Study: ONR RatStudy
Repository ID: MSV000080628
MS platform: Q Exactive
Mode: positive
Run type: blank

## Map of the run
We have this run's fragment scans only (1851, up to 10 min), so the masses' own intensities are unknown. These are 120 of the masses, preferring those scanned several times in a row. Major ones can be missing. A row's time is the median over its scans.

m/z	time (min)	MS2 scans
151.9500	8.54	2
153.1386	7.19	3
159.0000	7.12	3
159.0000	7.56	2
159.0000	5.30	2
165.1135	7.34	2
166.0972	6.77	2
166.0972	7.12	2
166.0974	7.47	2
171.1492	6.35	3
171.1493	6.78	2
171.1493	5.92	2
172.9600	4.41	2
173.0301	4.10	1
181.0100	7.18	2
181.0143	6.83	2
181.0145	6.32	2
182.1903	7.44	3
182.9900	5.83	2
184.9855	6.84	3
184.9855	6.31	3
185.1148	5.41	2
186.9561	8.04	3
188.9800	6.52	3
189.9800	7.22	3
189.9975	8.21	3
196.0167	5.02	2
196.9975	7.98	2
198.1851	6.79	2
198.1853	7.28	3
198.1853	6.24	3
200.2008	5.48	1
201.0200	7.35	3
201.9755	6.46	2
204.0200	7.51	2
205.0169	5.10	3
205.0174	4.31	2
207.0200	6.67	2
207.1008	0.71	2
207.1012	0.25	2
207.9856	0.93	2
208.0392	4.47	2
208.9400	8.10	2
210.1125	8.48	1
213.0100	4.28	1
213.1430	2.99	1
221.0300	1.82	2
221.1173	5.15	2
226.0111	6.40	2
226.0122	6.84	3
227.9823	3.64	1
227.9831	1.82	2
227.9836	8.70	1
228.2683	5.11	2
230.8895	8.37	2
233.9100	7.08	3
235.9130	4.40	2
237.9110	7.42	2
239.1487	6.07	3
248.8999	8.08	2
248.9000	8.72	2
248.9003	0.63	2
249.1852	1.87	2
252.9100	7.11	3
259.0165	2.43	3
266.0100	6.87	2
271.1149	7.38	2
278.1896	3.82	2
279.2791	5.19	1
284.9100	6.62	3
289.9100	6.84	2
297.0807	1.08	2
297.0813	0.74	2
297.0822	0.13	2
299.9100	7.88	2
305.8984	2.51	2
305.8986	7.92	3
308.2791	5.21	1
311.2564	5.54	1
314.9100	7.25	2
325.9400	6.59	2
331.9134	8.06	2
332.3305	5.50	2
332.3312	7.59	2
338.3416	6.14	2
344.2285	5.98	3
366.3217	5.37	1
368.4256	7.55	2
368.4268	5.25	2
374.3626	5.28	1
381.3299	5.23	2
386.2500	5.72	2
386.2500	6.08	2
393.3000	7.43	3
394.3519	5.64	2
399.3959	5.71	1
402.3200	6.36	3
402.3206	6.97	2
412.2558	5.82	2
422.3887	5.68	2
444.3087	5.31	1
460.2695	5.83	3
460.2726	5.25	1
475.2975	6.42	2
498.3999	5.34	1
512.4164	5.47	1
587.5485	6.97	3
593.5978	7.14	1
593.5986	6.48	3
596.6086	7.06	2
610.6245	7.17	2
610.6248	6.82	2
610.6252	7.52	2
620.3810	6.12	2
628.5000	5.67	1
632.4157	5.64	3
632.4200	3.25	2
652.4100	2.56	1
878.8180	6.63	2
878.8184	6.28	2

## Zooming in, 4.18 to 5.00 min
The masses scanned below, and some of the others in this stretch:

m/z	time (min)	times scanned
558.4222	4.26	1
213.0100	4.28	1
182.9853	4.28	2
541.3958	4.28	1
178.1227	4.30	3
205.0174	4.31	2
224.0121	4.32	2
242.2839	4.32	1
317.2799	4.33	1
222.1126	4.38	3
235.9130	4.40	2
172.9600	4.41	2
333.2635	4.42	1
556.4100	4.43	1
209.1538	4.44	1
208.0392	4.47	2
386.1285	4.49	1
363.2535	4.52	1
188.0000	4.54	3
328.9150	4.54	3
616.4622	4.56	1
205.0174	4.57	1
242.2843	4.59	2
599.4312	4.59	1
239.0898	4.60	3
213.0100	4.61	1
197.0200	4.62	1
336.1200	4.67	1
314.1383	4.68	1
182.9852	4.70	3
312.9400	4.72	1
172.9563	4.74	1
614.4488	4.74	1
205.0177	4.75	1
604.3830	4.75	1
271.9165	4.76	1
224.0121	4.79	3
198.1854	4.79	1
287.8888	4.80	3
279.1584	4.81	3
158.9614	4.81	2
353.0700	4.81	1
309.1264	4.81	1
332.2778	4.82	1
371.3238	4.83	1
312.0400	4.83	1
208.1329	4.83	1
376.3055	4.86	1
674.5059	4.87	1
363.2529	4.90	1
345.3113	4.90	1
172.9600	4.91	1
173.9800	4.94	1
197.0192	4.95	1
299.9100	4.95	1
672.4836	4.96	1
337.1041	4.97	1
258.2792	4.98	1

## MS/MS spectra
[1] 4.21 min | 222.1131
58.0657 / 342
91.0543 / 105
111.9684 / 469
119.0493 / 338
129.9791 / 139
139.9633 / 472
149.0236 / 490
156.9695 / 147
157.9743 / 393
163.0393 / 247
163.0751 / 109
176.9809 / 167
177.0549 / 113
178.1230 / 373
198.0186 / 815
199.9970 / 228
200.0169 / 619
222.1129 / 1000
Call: Best ion formula, uncertain: C12H16NO3+. Some main peaks are unassigned, so the spectrum may be mixed.

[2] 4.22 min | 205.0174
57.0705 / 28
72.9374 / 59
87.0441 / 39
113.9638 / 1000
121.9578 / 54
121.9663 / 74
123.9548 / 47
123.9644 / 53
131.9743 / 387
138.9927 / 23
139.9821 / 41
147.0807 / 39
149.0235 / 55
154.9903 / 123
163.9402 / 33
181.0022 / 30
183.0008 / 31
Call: Likely inorganic or metal-containing ion. Estimated probability 0.80.

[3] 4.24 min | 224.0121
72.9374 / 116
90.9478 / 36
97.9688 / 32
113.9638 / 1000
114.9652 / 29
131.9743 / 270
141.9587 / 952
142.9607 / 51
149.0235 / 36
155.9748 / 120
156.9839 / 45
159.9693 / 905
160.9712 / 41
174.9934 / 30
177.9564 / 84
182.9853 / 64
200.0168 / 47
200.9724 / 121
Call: Likely inorganic or metal-containing ion. Estimated probability 0.80.

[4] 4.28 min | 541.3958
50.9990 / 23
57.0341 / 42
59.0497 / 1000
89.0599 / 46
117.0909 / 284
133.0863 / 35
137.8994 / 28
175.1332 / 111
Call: [M+H]+ of C27H56O10, probably PPG (9), CC(O)COC(C)COC(C)COC(C)COC(C)COC(C)COC(C)COC(C)COC(C)CO. Estimated probability 0.89. Likely class: Organooxygen compounds.
Possible structures for C27H56O10 [M+H]+ (probability):
- PPG (9), CC(O)COC(C)COC(C)COC(C)COC(C)COC(C)COC(C)COC(C)COC(C)CO, p=89%
- none of these, p=11%
Assigned peaks:
- 57.0341 C3H5O+
- 59.0497 C3H7O+
- 89.0599 C4H9O2+ (piece *COC(C)CO)
- 117.0909 C6H13O2+
- 175.1332 C9H19O3+

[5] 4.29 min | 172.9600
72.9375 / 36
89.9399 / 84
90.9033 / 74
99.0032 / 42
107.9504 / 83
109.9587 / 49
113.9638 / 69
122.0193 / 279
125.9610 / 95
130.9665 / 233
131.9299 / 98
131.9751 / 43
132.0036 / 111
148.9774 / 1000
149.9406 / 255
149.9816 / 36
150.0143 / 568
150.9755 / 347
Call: Likely inorganic or metal-containing ion. Estimated probability 0.80.

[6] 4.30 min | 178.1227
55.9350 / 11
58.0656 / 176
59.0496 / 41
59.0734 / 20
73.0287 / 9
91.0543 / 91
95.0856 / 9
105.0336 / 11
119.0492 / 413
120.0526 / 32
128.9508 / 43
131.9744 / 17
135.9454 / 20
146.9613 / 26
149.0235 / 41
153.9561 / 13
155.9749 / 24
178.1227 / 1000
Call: Tentatively trimethyl(phenacyl)azanium, C[N+](C)(C)CC(=O)c1ccccc1 (C11H16NO, [M]+). Estimated probability 0.63.
Possible structures for C11H16NO [M]+ (probability):
- trimethyl(phenacyl)azanium, C[N+](C)(C)CC(=O)c1ccccc1, p=63%
- none of these, p=37%
Assigned peaks:
- 58.0656 C3H8N+
- 59.0496 C3H7O+
- 91.0543 C7H7+ (C4H9NO lost)
- 119.0492 C8H7O+ (C3H9N lost)
- 178.1227 precursor

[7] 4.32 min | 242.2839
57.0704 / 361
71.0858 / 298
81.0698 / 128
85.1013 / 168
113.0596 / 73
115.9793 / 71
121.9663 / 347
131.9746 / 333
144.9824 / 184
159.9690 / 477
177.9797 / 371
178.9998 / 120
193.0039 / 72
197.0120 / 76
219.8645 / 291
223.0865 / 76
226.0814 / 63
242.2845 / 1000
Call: Best ion formula, uncertain: C16H36N+. Some main peaks are unassigned, so the spectrum may be mixed.

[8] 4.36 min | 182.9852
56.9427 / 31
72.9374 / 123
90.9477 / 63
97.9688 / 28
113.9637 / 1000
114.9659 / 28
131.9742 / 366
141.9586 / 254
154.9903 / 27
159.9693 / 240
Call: Likely inorganic or metal-containing ion. Estimated probability 0.80.

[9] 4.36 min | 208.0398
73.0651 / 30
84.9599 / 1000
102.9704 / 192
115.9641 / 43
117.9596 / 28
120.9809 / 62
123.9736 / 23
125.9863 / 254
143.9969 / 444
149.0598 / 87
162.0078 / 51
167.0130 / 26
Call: Likely calcium adduct ion: CaC7H10N3O2+. Estimated probability 0.80.

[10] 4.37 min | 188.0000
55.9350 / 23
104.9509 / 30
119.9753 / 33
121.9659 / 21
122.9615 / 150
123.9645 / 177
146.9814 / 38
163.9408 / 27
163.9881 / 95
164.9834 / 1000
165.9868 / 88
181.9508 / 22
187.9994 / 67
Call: Likely inorganic or metal-containing ion. Estimated probability 0.80.

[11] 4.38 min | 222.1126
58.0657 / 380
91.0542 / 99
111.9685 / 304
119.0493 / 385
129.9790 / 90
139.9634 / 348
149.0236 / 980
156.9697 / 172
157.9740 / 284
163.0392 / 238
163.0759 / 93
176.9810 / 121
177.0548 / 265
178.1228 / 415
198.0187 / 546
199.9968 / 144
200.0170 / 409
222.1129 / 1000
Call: Best ion formula, uncertain: C12H16NO3+. Estimated probability 0.56.
Assigned peaks:
- 58.0657 C3H8N+
- 91.0542 C7H7+
- 119.0493 C8H7O+
- 149.0236 C8H5O3+ (C4H11N lost)
- 163.0392 C9H7O3+ (C3H9N lost)
- 163.0759 C10H11O2+ (C2H5NO lost)
- 177.0548 C10H9O3+ (C2H7N lost)
- 178.1228 C11H16NO+ (CO2 lost)
- 222.1129 precursor

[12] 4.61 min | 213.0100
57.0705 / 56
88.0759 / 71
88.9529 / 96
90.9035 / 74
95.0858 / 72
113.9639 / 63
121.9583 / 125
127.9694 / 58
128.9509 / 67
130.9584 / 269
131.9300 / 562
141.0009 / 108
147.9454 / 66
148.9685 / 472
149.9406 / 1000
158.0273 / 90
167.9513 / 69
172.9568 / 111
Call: Likely inorganic or metal-containing ion. Estimated probability 0.80.

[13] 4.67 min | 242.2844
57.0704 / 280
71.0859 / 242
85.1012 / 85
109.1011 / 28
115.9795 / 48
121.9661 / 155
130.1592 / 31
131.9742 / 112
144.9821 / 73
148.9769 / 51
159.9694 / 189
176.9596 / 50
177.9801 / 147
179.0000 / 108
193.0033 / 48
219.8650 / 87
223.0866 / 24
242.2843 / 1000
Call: The ion is C16H36N+.

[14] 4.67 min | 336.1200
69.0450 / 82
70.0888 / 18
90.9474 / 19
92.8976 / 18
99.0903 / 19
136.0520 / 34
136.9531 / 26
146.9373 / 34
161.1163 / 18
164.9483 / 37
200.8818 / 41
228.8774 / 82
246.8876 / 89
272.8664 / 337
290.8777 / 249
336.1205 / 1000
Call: The ion is C18H19NNaO4+. Another ion of the same compound would help confirm this.

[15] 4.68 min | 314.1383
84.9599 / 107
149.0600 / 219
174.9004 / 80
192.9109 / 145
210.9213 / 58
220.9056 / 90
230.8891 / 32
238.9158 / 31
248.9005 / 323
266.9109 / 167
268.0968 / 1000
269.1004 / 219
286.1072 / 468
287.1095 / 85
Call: [M+H]+ of C18H19NO4, probably Coumarin 314, CCOC(=O)c1cc2cc3c4c(c2oc1=O)CCCN4CCC3. Estimated probability 0.79. Likely class: Coumarins and derivatives. A better scan would help confirm this.
Possible structures for C18H19NO4 [M+H]+ (probability):
- Coumarin 314, CCOC(=O)c1cc2cc3c4c(c2oc1=O)CCCN4CCC3, p=79%
- none of these, p=21%
Assigned peaks:
- 149.0600 C9H9O2+
- 268.0968 C16H14NO3+ (C2H6O lost)
- 286.1072 C16H16NO4+ (C2H4 lost)

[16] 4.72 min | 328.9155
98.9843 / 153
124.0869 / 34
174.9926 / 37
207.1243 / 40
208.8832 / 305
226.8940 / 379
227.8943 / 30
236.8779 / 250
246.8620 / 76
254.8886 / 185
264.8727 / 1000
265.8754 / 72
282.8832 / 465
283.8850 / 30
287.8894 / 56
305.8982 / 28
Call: Likely inorganic or metal-containing ion. Estimated probability 0.80.

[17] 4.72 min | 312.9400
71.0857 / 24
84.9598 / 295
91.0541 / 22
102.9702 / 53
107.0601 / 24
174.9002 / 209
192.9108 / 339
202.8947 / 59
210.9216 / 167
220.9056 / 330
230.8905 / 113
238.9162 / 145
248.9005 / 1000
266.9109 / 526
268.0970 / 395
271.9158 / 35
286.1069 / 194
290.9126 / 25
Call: Likely inorganic or metal-containing ion. Estimated probability 0.80.

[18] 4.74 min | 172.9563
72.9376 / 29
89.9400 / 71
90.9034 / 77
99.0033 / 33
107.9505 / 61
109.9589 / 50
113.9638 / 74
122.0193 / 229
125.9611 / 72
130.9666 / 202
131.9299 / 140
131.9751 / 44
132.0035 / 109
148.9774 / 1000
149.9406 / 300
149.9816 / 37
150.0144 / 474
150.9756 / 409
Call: Likely inorganic or metal-containing ion. Estimated probability 0.80.

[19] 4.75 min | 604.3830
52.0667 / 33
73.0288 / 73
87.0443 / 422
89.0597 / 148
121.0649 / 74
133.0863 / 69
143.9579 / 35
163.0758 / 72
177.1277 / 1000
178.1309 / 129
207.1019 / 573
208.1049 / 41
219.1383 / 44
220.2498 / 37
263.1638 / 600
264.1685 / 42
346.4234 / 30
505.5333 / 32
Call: [M+NH4]+ of C34H50O8, probably Cc1cc(CCC(=O)OCCOCCOCCOC(=O)CCc2cc(C)c(O)c(C(C)(C)C)c2)cc(C(C)(C)C)c1O. Estimated probability 0.85. Likely class: Benzene and substituted derivatives.
Possible structures for C34H50O8 [M+NH4]+ (probability):
- Cc1cc(CCC(=O)OCCOCCOCCOC(=O)CCc2cc(C)c(O)c(C(C)(C)C)c2)cc(C(C)(C)C)c1O, p=85%
- none of these, p=15%
Assigned peaks:
- 73.0288 C3H5O2+
- 87.0443 C4H7O2+
- 121.0649 C8H9O+
- 163.0758 C10H11O2+
- 177.1277 C12H17O+ (piece *Cc1cc(C)c(O)c(C(C)(C)C)c1)
- 207.1019 C12H15O3+
- 219.1383 C14H19O2+ (piece *C(=O)CCc1cc(C)c(O)c(C(C)(C)C)c1)
- 263.1638 C16H23O3+ (piece *CCOC(=O)CCc1cc(C)c(O)c(C(C)(C)C)c1)

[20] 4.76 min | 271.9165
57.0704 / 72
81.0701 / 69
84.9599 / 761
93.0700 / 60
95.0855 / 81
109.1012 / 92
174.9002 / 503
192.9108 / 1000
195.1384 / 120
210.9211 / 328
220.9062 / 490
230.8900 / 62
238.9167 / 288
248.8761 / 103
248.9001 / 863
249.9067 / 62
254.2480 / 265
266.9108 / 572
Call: Likely inorganic or metal-containing ion. Estimated probability 0.80.

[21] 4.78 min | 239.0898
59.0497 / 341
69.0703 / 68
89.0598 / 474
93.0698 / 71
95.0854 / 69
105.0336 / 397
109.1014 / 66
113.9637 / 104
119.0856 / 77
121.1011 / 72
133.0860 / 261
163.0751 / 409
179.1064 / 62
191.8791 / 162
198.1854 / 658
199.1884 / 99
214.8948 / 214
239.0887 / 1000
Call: Best ion formula, uncertain: C10H16NaO5+. Another ion of the same compound would help confirm this. Estimated probability 0.85.
Assigned peaks:
- 59.0497 C3H7O+
- 69.0703 C5H9+
- 89.0598 C4H9O2+
- 93.0698 C7H9+
- 95.0854 C7H11+
- 105.0336 C7H5O+
- 109.1014 C8H13+
- 119.0856 C9H11+
- 121.1011 C9H13+
- 133.0860 C6H13O3+
- 163.0751 C10H11O2+
- 239.0887 precursor

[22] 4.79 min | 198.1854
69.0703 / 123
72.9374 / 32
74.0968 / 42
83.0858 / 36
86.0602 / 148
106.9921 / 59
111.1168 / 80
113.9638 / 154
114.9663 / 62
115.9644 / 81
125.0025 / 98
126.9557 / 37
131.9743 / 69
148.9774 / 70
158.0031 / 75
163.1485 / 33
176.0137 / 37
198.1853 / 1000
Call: Best ion formula, uncertain: C12H24NO+.

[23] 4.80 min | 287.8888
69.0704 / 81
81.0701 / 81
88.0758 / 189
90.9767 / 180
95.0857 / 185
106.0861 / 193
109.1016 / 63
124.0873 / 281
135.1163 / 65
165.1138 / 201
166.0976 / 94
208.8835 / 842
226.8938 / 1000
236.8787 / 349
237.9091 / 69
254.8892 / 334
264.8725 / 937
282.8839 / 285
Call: Likely inorganic or metal-containing ion. Estimated probability 0.80.

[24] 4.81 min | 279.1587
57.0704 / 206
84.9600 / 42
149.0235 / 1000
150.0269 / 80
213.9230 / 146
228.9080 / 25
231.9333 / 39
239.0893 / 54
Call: Ion C16H23O4+, likely [M+H]+ of C16H22O4; structure open. Estimated probability 0.98. Likely class: Benzene and substituted derivatives.
Assigned peaks:
- 57.0704 C4H9+
- 149.0235 C8H5O3+

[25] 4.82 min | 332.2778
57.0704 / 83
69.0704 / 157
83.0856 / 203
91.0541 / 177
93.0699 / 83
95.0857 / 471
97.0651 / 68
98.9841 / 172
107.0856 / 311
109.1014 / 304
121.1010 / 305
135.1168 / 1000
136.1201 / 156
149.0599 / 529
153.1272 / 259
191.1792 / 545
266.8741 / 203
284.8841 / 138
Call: Ion C18H38NO4+, likely [M+NH4]+ of C18H34O4; structure open. Estimated probability 0.85.
Possible structures for C18H34O4 [M+NH4]+ (probability):
- CC(C)CC(C)(C#CC(C)(CC(C)C)OCCO)OCCO, p=29%
- none of these, p=71%
Assigned peaks:
- 57.0704 C4H9+
- 69.0704 C5H9+
- 83.0856 C6H11+
- 91.0541 C7H7+
- 93.0699 C7H9+
- 95.0857 C7H11+
- 97.0651 C6H9O+
- 107.0856 C8H11+
- 109.1014 C8H13+
- 121.1010 C9H13+
- 135.1168 C10H15+
- 153.1272 C10H17O+

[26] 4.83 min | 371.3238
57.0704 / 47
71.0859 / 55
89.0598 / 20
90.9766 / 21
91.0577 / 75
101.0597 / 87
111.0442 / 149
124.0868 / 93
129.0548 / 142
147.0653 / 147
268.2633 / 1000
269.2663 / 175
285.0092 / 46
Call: The ion is C21H43N2O3+. Estimated probability 1.00.
Assigned peaks:
- 57.0704 C4H9+
- 71.0859 C5H11+
- 101.0597 C5H9O2+
- 111.0442 C6H7O2+
- 129.0548 C6H9O3+
- 268.2633 C17H34NO+

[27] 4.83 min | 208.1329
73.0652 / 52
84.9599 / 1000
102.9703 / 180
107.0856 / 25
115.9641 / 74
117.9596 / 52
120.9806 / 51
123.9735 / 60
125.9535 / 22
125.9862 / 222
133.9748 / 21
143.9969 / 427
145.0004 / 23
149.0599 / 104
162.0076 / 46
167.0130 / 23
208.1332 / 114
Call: Best ion formula, uncertain: C12H18NO2+. This spectrum alone may not be enough to confirm it. Some main peaks are unassigned, so the spectrum may be mixed.

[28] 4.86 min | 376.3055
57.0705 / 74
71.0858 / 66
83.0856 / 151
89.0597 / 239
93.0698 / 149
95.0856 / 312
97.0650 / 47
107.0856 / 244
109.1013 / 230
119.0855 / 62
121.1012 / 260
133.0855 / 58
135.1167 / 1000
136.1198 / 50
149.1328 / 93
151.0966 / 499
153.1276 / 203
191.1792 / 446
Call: Ion C20H42NO5+, likely [M+NH4]+ of C20H38O5; structure open. Estimated probability 0.88.
Assigned peaks:
- 57.0705 C4H9+
- 71.0858 C5H11+
- 83.0856 C6H11+
- 93.0698 C7H9+
- 95.0856 C7H11+
- 97.0650 C6H9O+
- 107.0856 C8H11+
- 109.1013 C8H13+
- 119.0855 C9H11+
- 121.1012 C9H13+
- 135.1167 C10H15+
- 149.1328 C11H17+
- 151.0966 C6H15O4+
- 153.1276 C10H17O+
- 191.1792 C14H23+

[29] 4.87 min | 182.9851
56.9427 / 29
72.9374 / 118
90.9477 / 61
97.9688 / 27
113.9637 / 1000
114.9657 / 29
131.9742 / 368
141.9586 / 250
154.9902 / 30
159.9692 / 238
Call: Likely inorganic or metal-containing ion. Estimated probability 0.80.

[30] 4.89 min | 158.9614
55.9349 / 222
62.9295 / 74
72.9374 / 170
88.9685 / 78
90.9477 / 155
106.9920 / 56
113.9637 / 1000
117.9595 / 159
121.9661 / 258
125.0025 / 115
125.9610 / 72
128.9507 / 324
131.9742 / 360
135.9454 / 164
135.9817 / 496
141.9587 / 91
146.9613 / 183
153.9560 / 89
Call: Likely salt cluster ion. Estimated probability 0.80.

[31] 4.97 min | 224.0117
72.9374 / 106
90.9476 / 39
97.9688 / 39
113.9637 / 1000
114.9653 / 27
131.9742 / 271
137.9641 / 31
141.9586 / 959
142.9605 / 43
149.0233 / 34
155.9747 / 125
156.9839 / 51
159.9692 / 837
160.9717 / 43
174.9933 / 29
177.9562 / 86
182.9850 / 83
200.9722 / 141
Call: Likely inorganic or metal-containing ion. Estimated probability 0.80.

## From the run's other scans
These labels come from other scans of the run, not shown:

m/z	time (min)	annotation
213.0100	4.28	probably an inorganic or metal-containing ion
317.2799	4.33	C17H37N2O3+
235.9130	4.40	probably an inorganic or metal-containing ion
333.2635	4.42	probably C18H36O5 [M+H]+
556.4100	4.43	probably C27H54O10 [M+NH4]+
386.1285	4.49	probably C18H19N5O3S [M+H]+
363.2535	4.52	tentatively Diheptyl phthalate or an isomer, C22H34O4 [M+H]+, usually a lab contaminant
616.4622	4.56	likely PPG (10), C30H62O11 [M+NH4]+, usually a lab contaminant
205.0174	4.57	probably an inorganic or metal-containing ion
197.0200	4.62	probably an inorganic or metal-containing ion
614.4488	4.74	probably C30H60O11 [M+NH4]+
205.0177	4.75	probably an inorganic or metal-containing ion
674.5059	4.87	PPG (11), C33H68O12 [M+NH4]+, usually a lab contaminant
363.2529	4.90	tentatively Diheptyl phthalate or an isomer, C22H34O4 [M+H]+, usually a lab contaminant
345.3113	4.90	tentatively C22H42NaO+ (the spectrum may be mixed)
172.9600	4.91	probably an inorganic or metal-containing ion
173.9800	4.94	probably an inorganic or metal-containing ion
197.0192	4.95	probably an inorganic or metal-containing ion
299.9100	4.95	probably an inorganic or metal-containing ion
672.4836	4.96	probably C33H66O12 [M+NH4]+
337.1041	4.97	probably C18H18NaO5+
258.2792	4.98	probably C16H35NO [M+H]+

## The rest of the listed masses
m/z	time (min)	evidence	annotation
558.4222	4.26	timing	probably [M+NH4]+ of the molecule that gives 541.3958 (likely PPG (9)), usually a lab contaminant
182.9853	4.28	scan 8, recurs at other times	probably an inorganic or metal-containing ion (perhaps background, or a peak's tail)
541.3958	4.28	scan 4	likely PPG (9), C27H56O10 [M+H]+, usually a lab contaminant
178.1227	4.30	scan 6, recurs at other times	tentatively trimethyl(phenacyl)azanium, C11H16NO [M]+ (perhaps background, or a peak's tail)
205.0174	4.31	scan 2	probably an inorganic or metal-containing ion
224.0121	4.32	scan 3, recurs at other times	probably an inorganic or metal-containing ion (perhaps background, or a peak's tail)
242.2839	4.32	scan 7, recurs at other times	tentatively C16H36N+ (the spectrum may be mixed) (perhaps background, or a peak's tail)
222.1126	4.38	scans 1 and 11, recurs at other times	tentatively C12H16NO3+ (the spectrum may be mixed) (perhaps background, or a peak's tail)
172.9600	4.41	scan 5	probably an inorganic or metal-containing ion
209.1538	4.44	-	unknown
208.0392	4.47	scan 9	probably a calcium adduct ion
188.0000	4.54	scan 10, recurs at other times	probably an inorganic or metal-containing ion (perhaps background, or a peak's tail)
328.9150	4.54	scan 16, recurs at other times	probably an inorganic or metal-containing ion (perhaps background, or a peak's tail)
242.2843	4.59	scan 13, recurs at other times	probably C16H36N+ (perhaps background, or a peak's tail)
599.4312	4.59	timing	probably [M+H]+ of the molecule that gives 616.4622 (likely PPG (10)), usually a lab contaminant
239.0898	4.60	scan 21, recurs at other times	tentatively C10H16NaO5+ (perhaps background, or a peak's tail)
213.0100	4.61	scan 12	probably an inorganic or metal-containing ion
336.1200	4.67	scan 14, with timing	probably [M+Na]+ of the molecule that gives 314.1383 (likely Coumarin 314), usually a lab contaminant
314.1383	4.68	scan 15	likely Coumarin 314, C18H19NO4 [M+H]+, usually a lab contaminant
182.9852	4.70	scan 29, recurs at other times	probably an inorganic or metal-containing ion (perhaps background, or a peak's tail)
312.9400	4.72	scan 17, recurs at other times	probably an inorganic or metal-containing ion (perhaps background, or a peak's tail)
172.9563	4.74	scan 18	probably an inorganic or metal-containing ion
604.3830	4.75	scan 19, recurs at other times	likely Cc1cc(CCC(=O)OCCOCCOCCOC(=O)CCc2cc(C)c(O)c(C(C)(C)C)c2)cc(C(C)(C)C)c1O, C34H50O8 [M+NH4]+, usually a lab contaminant (perhaps background, or a peak's tail)
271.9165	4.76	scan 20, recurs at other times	probably an inorganic or metal-containing ion (perhaps background, or a peak's tail)
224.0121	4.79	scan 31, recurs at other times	probably an inorganic or metal-containing ion (perhaps background, or a peak's tail)
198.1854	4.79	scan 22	tentatively C12H24NO+
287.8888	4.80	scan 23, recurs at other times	probably an inorganic or metal-containing ion (perhaps background, or a peak's tail)
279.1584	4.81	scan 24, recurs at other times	probably C16H22O4 [M+H]+ (perhaps background, or a peak's tail)
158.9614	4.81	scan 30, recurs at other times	probably a salt cluster ion (perhaps background, or a peak's tail)
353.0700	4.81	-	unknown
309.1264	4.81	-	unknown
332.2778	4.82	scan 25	probably C18H34O4 [M+NH4]+
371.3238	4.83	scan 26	C21H43N2O3+
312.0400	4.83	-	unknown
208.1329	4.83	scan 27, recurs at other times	tentatively C12H18NO2+ (the spectrum may be mixed) (perhaps background, or a peak's tail)
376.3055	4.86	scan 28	probably C20H38O5 [M+NH4]+

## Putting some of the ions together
- At 4.28 min, 2 masses probably come from one molecule, likely PPG (9) (C27H56O10), usually a lab contaminant: 541.3958 [M+H]+ and 558.4222 [M+NH4]+.
- At 4.56 min, 2 masses probably come from one molecule, likely PPG (10) (C30H62O11), usually a lab contaminant: 616.4622 [M+NH4]+ and 599.4312 [M+H]+.
- At 4.68 min, 2 masses probably come from one molecule, likely Coumarin 314 (C18H19NO4), usually a lab contaminant: 314.1383 [M+H]+ and 336.1200 [M+Na]+.